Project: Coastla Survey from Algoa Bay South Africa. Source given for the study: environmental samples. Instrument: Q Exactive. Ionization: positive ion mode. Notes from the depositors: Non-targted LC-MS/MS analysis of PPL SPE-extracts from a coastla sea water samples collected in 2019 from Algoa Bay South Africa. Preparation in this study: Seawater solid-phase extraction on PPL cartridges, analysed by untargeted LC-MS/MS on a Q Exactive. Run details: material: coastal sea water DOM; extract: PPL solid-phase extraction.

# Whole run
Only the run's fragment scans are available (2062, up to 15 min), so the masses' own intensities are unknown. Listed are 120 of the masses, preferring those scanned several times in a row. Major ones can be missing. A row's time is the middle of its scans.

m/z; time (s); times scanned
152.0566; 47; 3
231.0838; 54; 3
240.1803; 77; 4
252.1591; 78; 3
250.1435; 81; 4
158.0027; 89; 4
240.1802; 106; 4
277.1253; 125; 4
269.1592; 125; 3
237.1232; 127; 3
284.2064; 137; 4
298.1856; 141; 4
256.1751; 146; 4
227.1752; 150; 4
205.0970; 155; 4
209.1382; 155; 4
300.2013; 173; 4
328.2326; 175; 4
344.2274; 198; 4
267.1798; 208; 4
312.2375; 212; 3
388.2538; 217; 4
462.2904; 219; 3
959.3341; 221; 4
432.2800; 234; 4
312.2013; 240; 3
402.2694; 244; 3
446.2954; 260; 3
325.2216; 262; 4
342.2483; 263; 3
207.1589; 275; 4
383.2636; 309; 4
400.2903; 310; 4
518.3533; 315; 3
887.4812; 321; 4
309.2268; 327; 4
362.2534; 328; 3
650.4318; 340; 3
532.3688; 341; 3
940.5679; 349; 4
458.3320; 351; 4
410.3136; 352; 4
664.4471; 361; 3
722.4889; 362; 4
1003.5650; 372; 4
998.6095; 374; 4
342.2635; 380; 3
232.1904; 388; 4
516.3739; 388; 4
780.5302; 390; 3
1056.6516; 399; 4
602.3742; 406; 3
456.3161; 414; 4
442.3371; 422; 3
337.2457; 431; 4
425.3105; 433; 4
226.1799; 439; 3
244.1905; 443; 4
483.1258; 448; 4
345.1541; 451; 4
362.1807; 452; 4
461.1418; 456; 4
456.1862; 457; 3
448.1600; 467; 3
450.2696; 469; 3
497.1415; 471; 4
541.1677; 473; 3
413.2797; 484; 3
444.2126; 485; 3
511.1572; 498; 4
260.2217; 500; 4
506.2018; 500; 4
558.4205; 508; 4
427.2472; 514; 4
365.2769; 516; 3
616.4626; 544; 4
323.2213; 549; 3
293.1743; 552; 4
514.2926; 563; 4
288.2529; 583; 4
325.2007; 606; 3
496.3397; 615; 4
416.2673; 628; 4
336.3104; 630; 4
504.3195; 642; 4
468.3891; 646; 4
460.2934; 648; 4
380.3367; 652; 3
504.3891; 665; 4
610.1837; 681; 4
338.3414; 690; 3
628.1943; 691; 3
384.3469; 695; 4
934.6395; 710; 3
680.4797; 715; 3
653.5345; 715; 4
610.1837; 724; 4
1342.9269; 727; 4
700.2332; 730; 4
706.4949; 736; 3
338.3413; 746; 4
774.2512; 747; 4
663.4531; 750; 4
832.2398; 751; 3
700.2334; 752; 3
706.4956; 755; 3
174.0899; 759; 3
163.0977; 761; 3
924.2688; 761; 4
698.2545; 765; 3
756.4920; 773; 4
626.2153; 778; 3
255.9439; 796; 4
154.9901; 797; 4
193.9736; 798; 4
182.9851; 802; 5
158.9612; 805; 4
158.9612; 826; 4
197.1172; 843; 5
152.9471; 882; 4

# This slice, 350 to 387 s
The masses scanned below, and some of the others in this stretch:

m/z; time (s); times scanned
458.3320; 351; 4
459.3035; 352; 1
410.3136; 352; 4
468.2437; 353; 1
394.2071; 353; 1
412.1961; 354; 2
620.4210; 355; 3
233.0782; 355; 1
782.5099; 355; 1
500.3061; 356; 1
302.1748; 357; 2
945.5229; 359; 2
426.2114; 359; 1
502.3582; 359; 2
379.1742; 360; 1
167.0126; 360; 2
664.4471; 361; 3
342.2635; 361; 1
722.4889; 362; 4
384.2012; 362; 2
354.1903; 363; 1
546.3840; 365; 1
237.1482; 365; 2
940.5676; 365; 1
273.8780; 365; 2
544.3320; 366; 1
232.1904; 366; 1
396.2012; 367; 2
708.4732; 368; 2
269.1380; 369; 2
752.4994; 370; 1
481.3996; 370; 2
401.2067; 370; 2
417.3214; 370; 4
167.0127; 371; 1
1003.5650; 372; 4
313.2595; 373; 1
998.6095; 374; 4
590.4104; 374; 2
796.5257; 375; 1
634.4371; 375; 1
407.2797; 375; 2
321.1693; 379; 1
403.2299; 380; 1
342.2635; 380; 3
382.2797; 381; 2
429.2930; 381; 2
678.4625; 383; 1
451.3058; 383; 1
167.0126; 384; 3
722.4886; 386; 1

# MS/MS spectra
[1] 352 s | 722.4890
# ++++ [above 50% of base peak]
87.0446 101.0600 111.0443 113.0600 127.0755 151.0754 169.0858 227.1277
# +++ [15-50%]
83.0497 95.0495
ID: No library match. Formula candidates: C46H64N3O4+, score 0.15. By mass alone: 127.0755 C7H11O2+, 113.0600 C6H9O2+, 111.0443 C6H7O2+, 101.0600 C5H9O2+, 95.0495 C6H7O+, 87.0446 C4H7O2+, 83.0497 C5H7O+.

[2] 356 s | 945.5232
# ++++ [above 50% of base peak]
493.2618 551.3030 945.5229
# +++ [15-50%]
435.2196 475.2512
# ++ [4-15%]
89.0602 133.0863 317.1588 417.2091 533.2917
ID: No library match. Formula: undetermined. By mass alone: 133.0863 C6H13O3+, 89.0602 C4H9O2+. Possible markers: 89.0602 (polyethylene glycol unit).

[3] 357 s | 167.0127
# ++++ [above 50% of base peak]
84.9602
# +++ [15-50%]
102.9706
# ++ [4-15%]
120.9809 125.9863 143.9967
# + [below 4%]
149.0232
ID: Reads as inorganic or metal-containing ion. Estimated probability 0.80.

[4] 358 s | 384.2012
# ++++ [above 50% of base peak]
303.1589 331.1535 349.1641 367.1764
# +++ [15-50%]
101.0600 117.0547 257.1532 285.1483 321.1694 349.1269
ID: Likely formula C19H26O7 ([M+NH4]+, ion C19H30NO7+). Estimated probability 0.91.
Annotated peaks: m/z 101.0600 C5H9O2+; m/z 117.0547 C5H9O3+; m/z 285.1483 C18H21O3+; m/z 303.1589 C18H23O4+; m/z 321.1694 C18H25O5+ (loss of CH5NO2); m/z 367.1764 C19H27O7+ (loss of NH3)

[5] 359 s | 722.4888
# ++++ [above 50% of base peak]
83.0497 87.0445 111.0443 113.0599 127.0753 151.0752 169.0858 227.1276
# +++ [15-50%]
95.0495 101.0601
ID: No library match. Formula candidates: C46H64N3O4+, score 0.23. By mass alone: 127.0753 C7H11O2+, 113.0599 C6H9O2+, 111.0443 C6H7O2+, 101.0601 C5H9O2+, 95.0495 C6H7O+, 87.0445 C4H7O2+, 83.0497 C5H7O+.

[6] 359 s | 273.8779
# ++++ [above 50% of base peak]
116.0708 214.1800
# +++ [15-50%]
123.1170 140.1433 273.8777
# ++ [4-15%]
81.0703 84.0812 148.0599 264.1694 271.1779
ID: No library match. Formula: undetermined.

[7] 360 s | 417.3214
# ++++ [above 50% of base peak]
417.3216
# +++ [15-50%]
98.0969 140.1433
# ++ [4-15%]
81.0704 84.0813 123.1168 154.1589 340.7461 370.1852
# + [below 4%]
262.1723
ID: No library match. Formula candidates: C24H41N4O2+, score 0.10. By mass alone: 154.1589 C10H20N+, 140.1433 C9H18N+, 123.1168 C9H15+, 98.0969 C6H12N+, 84.0813 C5H10N+, 81.0704 C6H9+. Possible markers: 84.0813 (lysine or pipecolate immonium).

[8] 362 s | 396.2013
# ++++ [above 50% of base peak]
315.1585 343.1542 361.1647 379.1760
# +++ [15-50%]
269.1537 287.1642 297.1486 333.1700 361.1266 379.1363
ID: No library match. Formula: undetermined. Precursor loses NH3 to 379.1760, H2O + NH3 to 361.1647.

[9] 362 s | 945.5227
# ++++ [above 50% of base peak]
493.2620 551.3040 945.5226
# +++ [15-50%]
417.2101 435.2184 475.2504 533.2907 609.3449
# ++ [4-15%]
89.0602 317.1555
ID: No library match. Formula: undetermined. By mass alone: 89.0602 C4H9O2+.

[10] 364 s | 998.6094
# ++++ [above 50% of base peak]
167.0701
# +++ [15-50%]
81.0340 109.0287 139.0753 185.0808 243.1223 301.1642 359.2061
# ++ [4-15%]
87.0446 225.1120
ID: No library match. Formula: undetermined. By mass alone: 109.0287 C6H5O2+, 87.0446 C4H7O2+, 81.0340 C5H5O+.

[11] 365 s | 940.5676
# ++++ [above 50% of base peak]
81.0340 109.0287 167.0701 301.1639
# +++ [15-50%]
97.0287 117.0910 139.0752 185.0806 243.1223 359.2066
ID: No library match. Formula: undetermined. By mass alone: 117.0910 C6H13O2+, 109.0287 C6H5O2+, 97.0287 C5H5O2+, 81.0340 C5H5O+.

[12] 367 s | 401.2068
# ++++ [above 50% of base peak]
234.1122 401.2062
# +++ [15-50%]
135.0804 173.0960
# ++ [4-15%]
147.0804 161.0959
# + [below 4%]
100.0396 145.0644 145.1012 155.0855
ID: Likely formula C22H28N2O5 ([M+H]+, ion C22H29N2O5+). Estimated probability 0.86.
Ranked candidates for C22H28N2O5 [M+H]+: CC(Cc1ccc(OCC2CNC(=O)O2)cc1)NCC(O)COc1ccccc1 (in silico) 0.20; other 0.80
Annotated peaks: m/z 100.0396 C4H6NO2+; m/z 135.0804 C9H11O+; m/z 145.1012 C11H13+; m/z 147.0804 C10H11O+; m/z 161.0959 C11H13O+; m/z 173.0960 C12H13O+; m/z 234.1122 C13H16NO3+; m/z 401.2062 C22H29N2O5+ precursor

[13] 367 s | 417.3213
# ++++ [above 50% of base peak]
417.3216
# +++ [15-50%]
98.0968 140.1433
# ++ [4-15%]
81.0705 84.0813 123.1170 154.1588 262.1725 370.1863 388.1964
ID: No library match. Formula: undetermined. By mass alone: 140.1433 C9H18N+, 123.1170 C9H15+, 98.0968 C6H12N+, 84.0813 C5H10N+, 81.0705 C6H9+. Possible markers: 84.0813 (lysine or pipecolate immonium).

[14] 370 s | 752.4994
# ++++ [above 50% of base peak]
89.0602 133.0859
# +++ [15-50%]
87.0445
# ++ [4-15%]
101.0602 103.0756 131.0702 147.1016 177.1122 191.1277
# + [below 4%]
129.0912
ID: Likely formula C34H70O16 ([M+NH4]+, ion C34H74NO16+). Estimated probability 0.83. Class: Organooxygen compounds.
Annotated peaks: m/z 87.0445 C4H7O2+; m/z 89.0602 C4H9O2+; m/z 101.0602 C5H9O2+; m/z 103.0756 C5H11O2+; m/z 131.0702 C6H11O3+; m/z 133.0859 C6H13O3+; m/z 147.1016 C7H15O3+; m/z 177.1122 C8H17O4+; m/z 191.1277 C9H19O4+

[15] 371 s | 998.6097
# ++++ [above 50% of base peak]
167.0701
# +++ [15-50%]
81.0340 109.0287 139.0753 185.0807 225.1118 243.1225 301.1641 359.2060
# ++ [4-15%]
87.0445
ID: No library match. Formula: undetermined. By mass alone: 109.0287 C6H5O2+, 87.0445 C4H7O2+, 81.0340 C5H5O+.

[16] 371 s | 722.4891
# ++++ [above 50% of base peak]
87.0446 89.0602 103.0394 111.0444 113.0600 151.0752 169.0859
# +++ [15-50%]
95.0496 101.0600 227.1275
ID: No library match. Formula: undetermined. By mass alone: 113.0600 C6H9O2+, 111.0444 C6H7O2+, 103.0394 C4H7O3+, 101.0600 C5H9O2+, 95.0496 C6H7O+, 89.0602 C4H9O2+, 87.0446 C4H7O2+. Possible markers: 89.0602 (polyethylene glycol unit).

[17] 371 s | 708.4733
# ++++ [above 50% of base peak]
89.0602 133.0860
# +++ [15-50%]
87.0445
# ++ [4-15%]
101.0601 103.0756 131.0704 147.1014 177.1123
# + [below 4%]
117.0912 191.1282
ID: Likely formula C32H66O15 ([M+NH4]+, ion C32H70NO15+). Estimated probability 0.85. Class: Organooxygen compounds.
Annotated peaks: m/z 87.0445 C4H7O2+; m/z 89.0602 C4H9O2+; m/z 101.0601 C5H9O2+; m/z 103.0756 C5H11O2+; m/z 131.0704 C6H11O3+; m/z 133.0860 C6H13O3+; m/z 147.1014 C7H15O3+; m/z 177.1123 C8H17O4+

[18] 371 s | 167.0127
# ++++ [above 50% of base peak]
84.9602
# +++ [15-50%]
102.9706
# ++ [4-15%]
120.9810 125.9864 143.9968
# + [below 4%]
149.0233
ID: Reads as inorganic or metal-containing ion. Estimated probability 0.80.

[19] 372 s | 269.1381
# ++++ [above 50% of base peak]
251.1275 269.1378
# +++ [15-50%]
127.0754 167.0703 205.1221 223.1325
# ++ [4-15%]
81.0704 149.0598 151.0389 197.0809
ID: Likely formula C14H20O5 ([M+H]+, ion C14H21O5+). Estimated probability 0.86.
Annotated peaks: m/z 81.0704 C6H9+; m/z 127.0754 C7H11O2+; m/z 149.0598 C9H9O2+; m/z 151.0389 C8H7O3+; m/z 167.0703 C9H11O3+; m/z 197.0809 C10H13O4+ (loss of C4H8O); m/z 205.1221 C13H17O2+ (loss of CH2O2 + H2O); m/z 223.1325 C13H19O3+ (loss of CH2O2); m/z 251.1275 C14H19O4+ (loss of H2O); m/z 269.1378 C14H21O5+ precursor

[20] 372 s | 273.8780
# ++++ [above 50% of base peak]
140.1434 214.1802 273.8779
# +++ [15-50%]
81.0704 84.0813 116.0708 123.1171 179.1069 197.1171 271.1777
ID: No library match. Formula: undetermined.

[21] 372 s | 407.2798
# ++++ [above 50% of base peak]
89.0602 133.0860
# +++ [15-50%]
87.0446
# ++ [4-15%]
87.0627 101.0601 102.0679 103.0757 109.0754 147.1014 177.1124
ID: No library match. Formula candidates: C24H39O5+, score 0.47. By mass alone: 147.1014 C7H15O3+, 133.0860 C6H13O3+, 103.0757 C5H11O2+, 101.0601 C5H9O2+, 89.0602 C4H9O2+, 87.0446 C4H7O2+. Possible markers: 133.0860 (polyethylene glycol unit), 89.0602 (polyethylene glycol unit).

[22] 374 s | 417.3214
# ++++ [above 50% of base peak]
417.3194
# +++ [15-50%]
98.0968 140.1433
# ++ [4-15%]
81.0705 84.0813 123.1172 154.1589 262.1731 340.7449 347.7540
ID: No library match. Formula candidates: C24H41N4O2+, score 0.11. By mass alone: 154.1589 C10H20N+, 140.1433 C9H18N+, 123.1172 C9H15+, 98.0968 C6H12N+, 84.0813 C5H10N+, 81.0705 C6H9+. Possible markers: 84.0813 (lysine or pipecolate immonium).

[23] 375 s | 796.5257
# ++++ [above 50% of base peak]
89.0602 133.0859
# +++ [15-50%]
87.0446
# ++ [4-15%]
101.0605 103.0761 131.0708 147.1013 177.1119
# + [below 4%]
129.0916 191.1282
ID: Likely formula C36H74O17 ([M+NH4]+, ion C36H78NO17+). Estimated probability 0.78. Class: Organooxygen compounds.
Annotated peaks: m/z 87.0446 C4H7O2+; m/z 89.0602 C4H9O2+; m/z 101.0605 C5H9O2+; m/z 103.0761 C5H11O2+; m/z 131.0708 C6H11O3+; m/z 133.0859 C6H13O3+; m/z 147.1013 C7H15O3+; m/z 177.1119 C8H17O4+

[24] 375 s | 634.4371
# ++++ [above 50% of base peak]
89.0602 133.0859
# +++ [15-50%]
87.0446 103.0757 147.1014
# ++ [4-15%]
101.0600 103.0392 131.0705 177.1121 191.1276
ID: Likely formula C29H60O13 ([M+NH4]+, ion C29H64NO13+). Estimated probability 0.86. Class: Organooxygen compounds.
Ranked candidates for C29H60O13 [M+NH4]+: CCCCOCCOCCOCCOCCOCCOCCOCCOCCOCCOCCOCCOCCOC 0.13; other 0.87
Annotated peaks: m/z 87.0446 C4H7O2+; m/z 89.0602 C4H9O2+; m/z 101.0600 C5H9O2+; m/z 103.0392 C4H7O3+; m/z 103.0757 C5H11O2+; m/z 131.0705 C6H11O3+; m/z 133.0859 C6H13O3+; m/z 147.1014 C7H15O3+; m/z 177.1121 C8H17O4+; m/z 191.1276 C9H19O4+

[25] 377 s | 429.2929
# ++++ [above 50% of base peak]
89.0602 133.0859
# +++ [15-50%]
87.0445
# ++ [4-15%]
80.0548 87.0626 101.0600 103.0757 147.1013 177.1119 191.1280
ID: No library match. Formula: undetermined. By mass alone: 133.0859 C6H13O3+, 103.0757 C5H11O2+, 101.0600 C5H9O2+, 89.0602 C4H9O2+, 87.0445 C4H7O2+. Possible markers: 133.0859 (polyethylene glycol unit), 89.0602 (polyethylene glycol unit).

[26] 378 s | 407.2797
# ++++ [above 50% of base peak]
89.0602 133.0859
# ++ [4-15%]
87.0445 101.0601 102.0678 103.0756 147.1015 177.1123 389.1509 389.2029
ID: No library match. Formula candidates: C24H39O5+, score 0.57. Assuming C24H39O5+: fragment formulas: 147.1015 C7H15O3+, 103.0756 C5H11O2+, 101.0601 C5H9O2+, 87.0445 C4H7O2+.

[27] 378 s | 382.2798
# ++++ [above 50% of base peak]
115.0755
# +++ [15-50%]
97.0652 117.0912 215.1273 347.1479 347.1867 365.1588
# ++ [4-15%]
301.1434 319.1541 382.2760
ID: Likely formula C18H36O7 ([M+NH4]+, ion C18H40NO7+). Estimated probability 0.76.
Annotated peaks: m/z 97.0652 C6H9O+; m/z 115.0755 C6H11O2+; m/z 117.0912 C6H13O2+

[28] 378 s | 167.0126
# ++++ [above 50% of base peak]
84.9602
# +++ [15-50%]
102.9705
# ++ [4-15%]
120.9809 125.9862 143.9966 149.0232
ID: Reads as inorganic or metal-containing ion. Estimated probability 0.80.

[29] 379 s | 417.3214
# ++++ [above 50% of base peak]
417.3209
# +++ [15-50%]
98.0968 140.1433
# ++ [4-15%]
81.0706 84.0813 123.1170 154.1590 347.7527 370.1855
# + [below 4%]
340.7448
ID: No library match. Formula candidates: C24H41N4O2+, score 0.20. By mass alone: 154.1590 C10H20N+, 140.1433 C9H18N+, 123.1170 C9H15+, 98.0968 C6H12N+, 84.0813 C5H10N+, 81.0706 C6H9+. Possible markers: 84.0813 (lysine or pipecolate immonium).

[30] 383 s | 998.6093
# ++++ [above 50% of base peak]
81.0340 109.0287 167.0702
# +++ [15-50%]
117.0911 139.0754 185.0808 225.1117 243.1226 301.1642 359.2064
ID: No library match. Formula: undetermined. By mass alone: 117.0911 C6H13O2+, 109.0287 C6H5O2+, 81.0340 C5H5O+.

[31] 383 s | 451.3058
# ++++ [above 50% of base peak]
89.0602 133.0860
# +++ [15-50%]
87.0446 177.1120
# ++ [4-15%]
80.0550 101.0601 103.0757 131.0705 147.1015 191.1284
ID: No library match. Formula candidates: C26H43O6+, score 0.57. Assuming C26H43O6+: fragment formulas: 191.1284 C9H19O4+, 147.1015 C7H15O3+, 131.0705 C6H11O3+, 103.0757 C5H11O2+, 101.0601 C5H9O2+, 87.0446 C4H7O2+.

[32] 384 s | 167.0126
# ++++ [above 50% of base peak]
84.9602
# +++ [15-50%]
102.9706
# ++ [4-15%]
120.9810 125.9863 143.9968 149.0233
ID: Reads as inorganic or metal-containing ion. Estimated probability 0.80.

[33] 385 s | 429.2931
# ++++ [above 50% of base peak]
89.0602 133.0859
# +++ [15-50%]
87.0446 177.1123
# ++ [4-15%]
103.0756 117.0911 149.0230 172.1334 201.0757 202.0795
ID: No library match. Formula: undetermined. By mass alone: 172.1334 C9H18NO2+, 133.0859 C6H13O3+, 117.0911 C6H13O2+, 103.0756 C5H11O2+, 89.0602 C4H9O2+, 87.0446 C4H7O2+. Possible markers: 133.0859 (polyethylene glycol unit), 89.0602 (polyethylene glycol unit).

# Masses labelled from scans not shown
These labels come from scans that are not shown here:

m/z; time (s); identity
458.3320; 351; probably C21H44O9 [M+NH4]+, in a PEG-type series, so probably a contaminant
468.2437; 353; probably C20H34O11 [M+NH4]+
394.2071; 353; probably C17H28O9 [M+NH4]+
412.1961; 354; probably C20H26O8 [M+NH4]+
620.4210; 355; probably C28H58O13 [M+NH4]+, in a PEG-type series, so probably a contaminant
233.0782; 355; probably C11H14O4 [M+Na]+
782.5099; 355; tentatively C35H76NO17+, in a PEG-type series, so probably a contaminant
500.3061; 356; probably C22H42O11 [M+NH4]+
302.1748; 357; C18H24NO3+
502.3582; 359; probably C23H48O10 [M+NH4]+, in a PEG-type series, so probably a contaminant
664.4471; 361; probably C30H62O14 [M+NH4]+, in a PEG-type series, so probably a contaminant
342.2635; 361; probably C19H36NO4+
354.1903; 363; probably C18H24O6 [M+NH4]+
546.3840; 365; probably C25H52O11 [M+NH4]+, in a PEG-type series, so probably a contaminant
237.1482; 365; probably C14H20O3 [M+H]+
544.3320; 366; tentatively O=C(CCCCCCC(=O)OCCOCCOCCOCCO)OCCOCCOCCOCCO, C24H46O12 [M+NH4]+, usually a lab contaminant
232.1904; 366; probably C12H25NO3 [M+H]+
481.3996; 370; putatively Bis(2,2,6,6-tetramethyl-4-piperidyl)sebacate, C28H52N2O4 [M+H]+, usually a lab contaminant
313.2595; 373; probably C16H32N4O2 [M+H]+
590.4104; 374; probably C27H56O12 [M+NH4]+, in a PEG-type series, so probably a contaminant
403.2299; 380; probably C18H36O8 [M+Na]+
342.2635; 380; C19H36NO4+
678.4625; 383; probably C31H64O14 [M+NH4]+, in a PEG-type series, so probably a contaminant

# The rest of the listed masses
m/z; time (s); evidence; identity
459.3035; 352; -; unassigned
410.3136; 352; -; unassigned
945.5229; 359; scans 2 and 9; unassigned
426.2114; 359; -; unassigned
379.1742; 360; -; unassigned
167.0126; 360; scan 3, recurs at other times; probably an inorganic or metal-containing ion (perhaps background, or a peak's tail)
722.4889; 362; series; likely an ethoxylated polymer, in a series with steps of C2H4O
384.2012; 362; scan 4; probably C19H26O7 [M+NH4]+
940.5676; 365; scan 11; unassigned
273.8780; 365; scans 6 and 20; unassigned
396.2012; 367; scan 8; unassigned
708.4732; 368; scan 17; probably C32H66O15 [M+NH4]+, in a PEG-type series, so probably a contaminant
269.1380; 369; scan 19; probably C14H20O5 [M+H]+
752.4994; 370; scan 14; probably C34H70O16 [M+NH4]+, in a PEG-type series, so probably a contaminant
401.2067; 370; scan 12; probably C22H28N2O5 [M+H]+
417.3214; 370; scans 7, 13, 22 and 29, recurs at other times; unassigned (perhaps background, or a peak's tail)
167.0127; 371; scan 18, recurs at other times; probably an inorganic or metal-containing ion (perhaps background, or a peak's tail)
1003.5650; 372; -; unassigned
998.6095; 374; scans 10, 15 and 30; unassigned
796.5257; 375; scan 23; probably C36H74O17 [M+NH4]+, in a PEG-type series, so probably a contaminant
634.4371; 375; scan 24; probably C29H60O13 [M+NH4]+, in a PEG-type series, so probably a contaminant
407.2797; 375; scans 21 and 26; unassigned
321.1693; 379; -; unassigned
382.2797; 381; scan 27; probably C18H36O7 [M+NH4]+
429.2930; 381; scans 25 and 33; unassigned
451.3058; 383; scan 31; unassigned
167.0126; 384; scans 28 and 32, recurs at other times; probably an inorganic or metal-containing ion (perhaps background, or a peak's tail)
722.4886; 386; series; likely an ethoxylated polymer, in a series with steps of C2H4O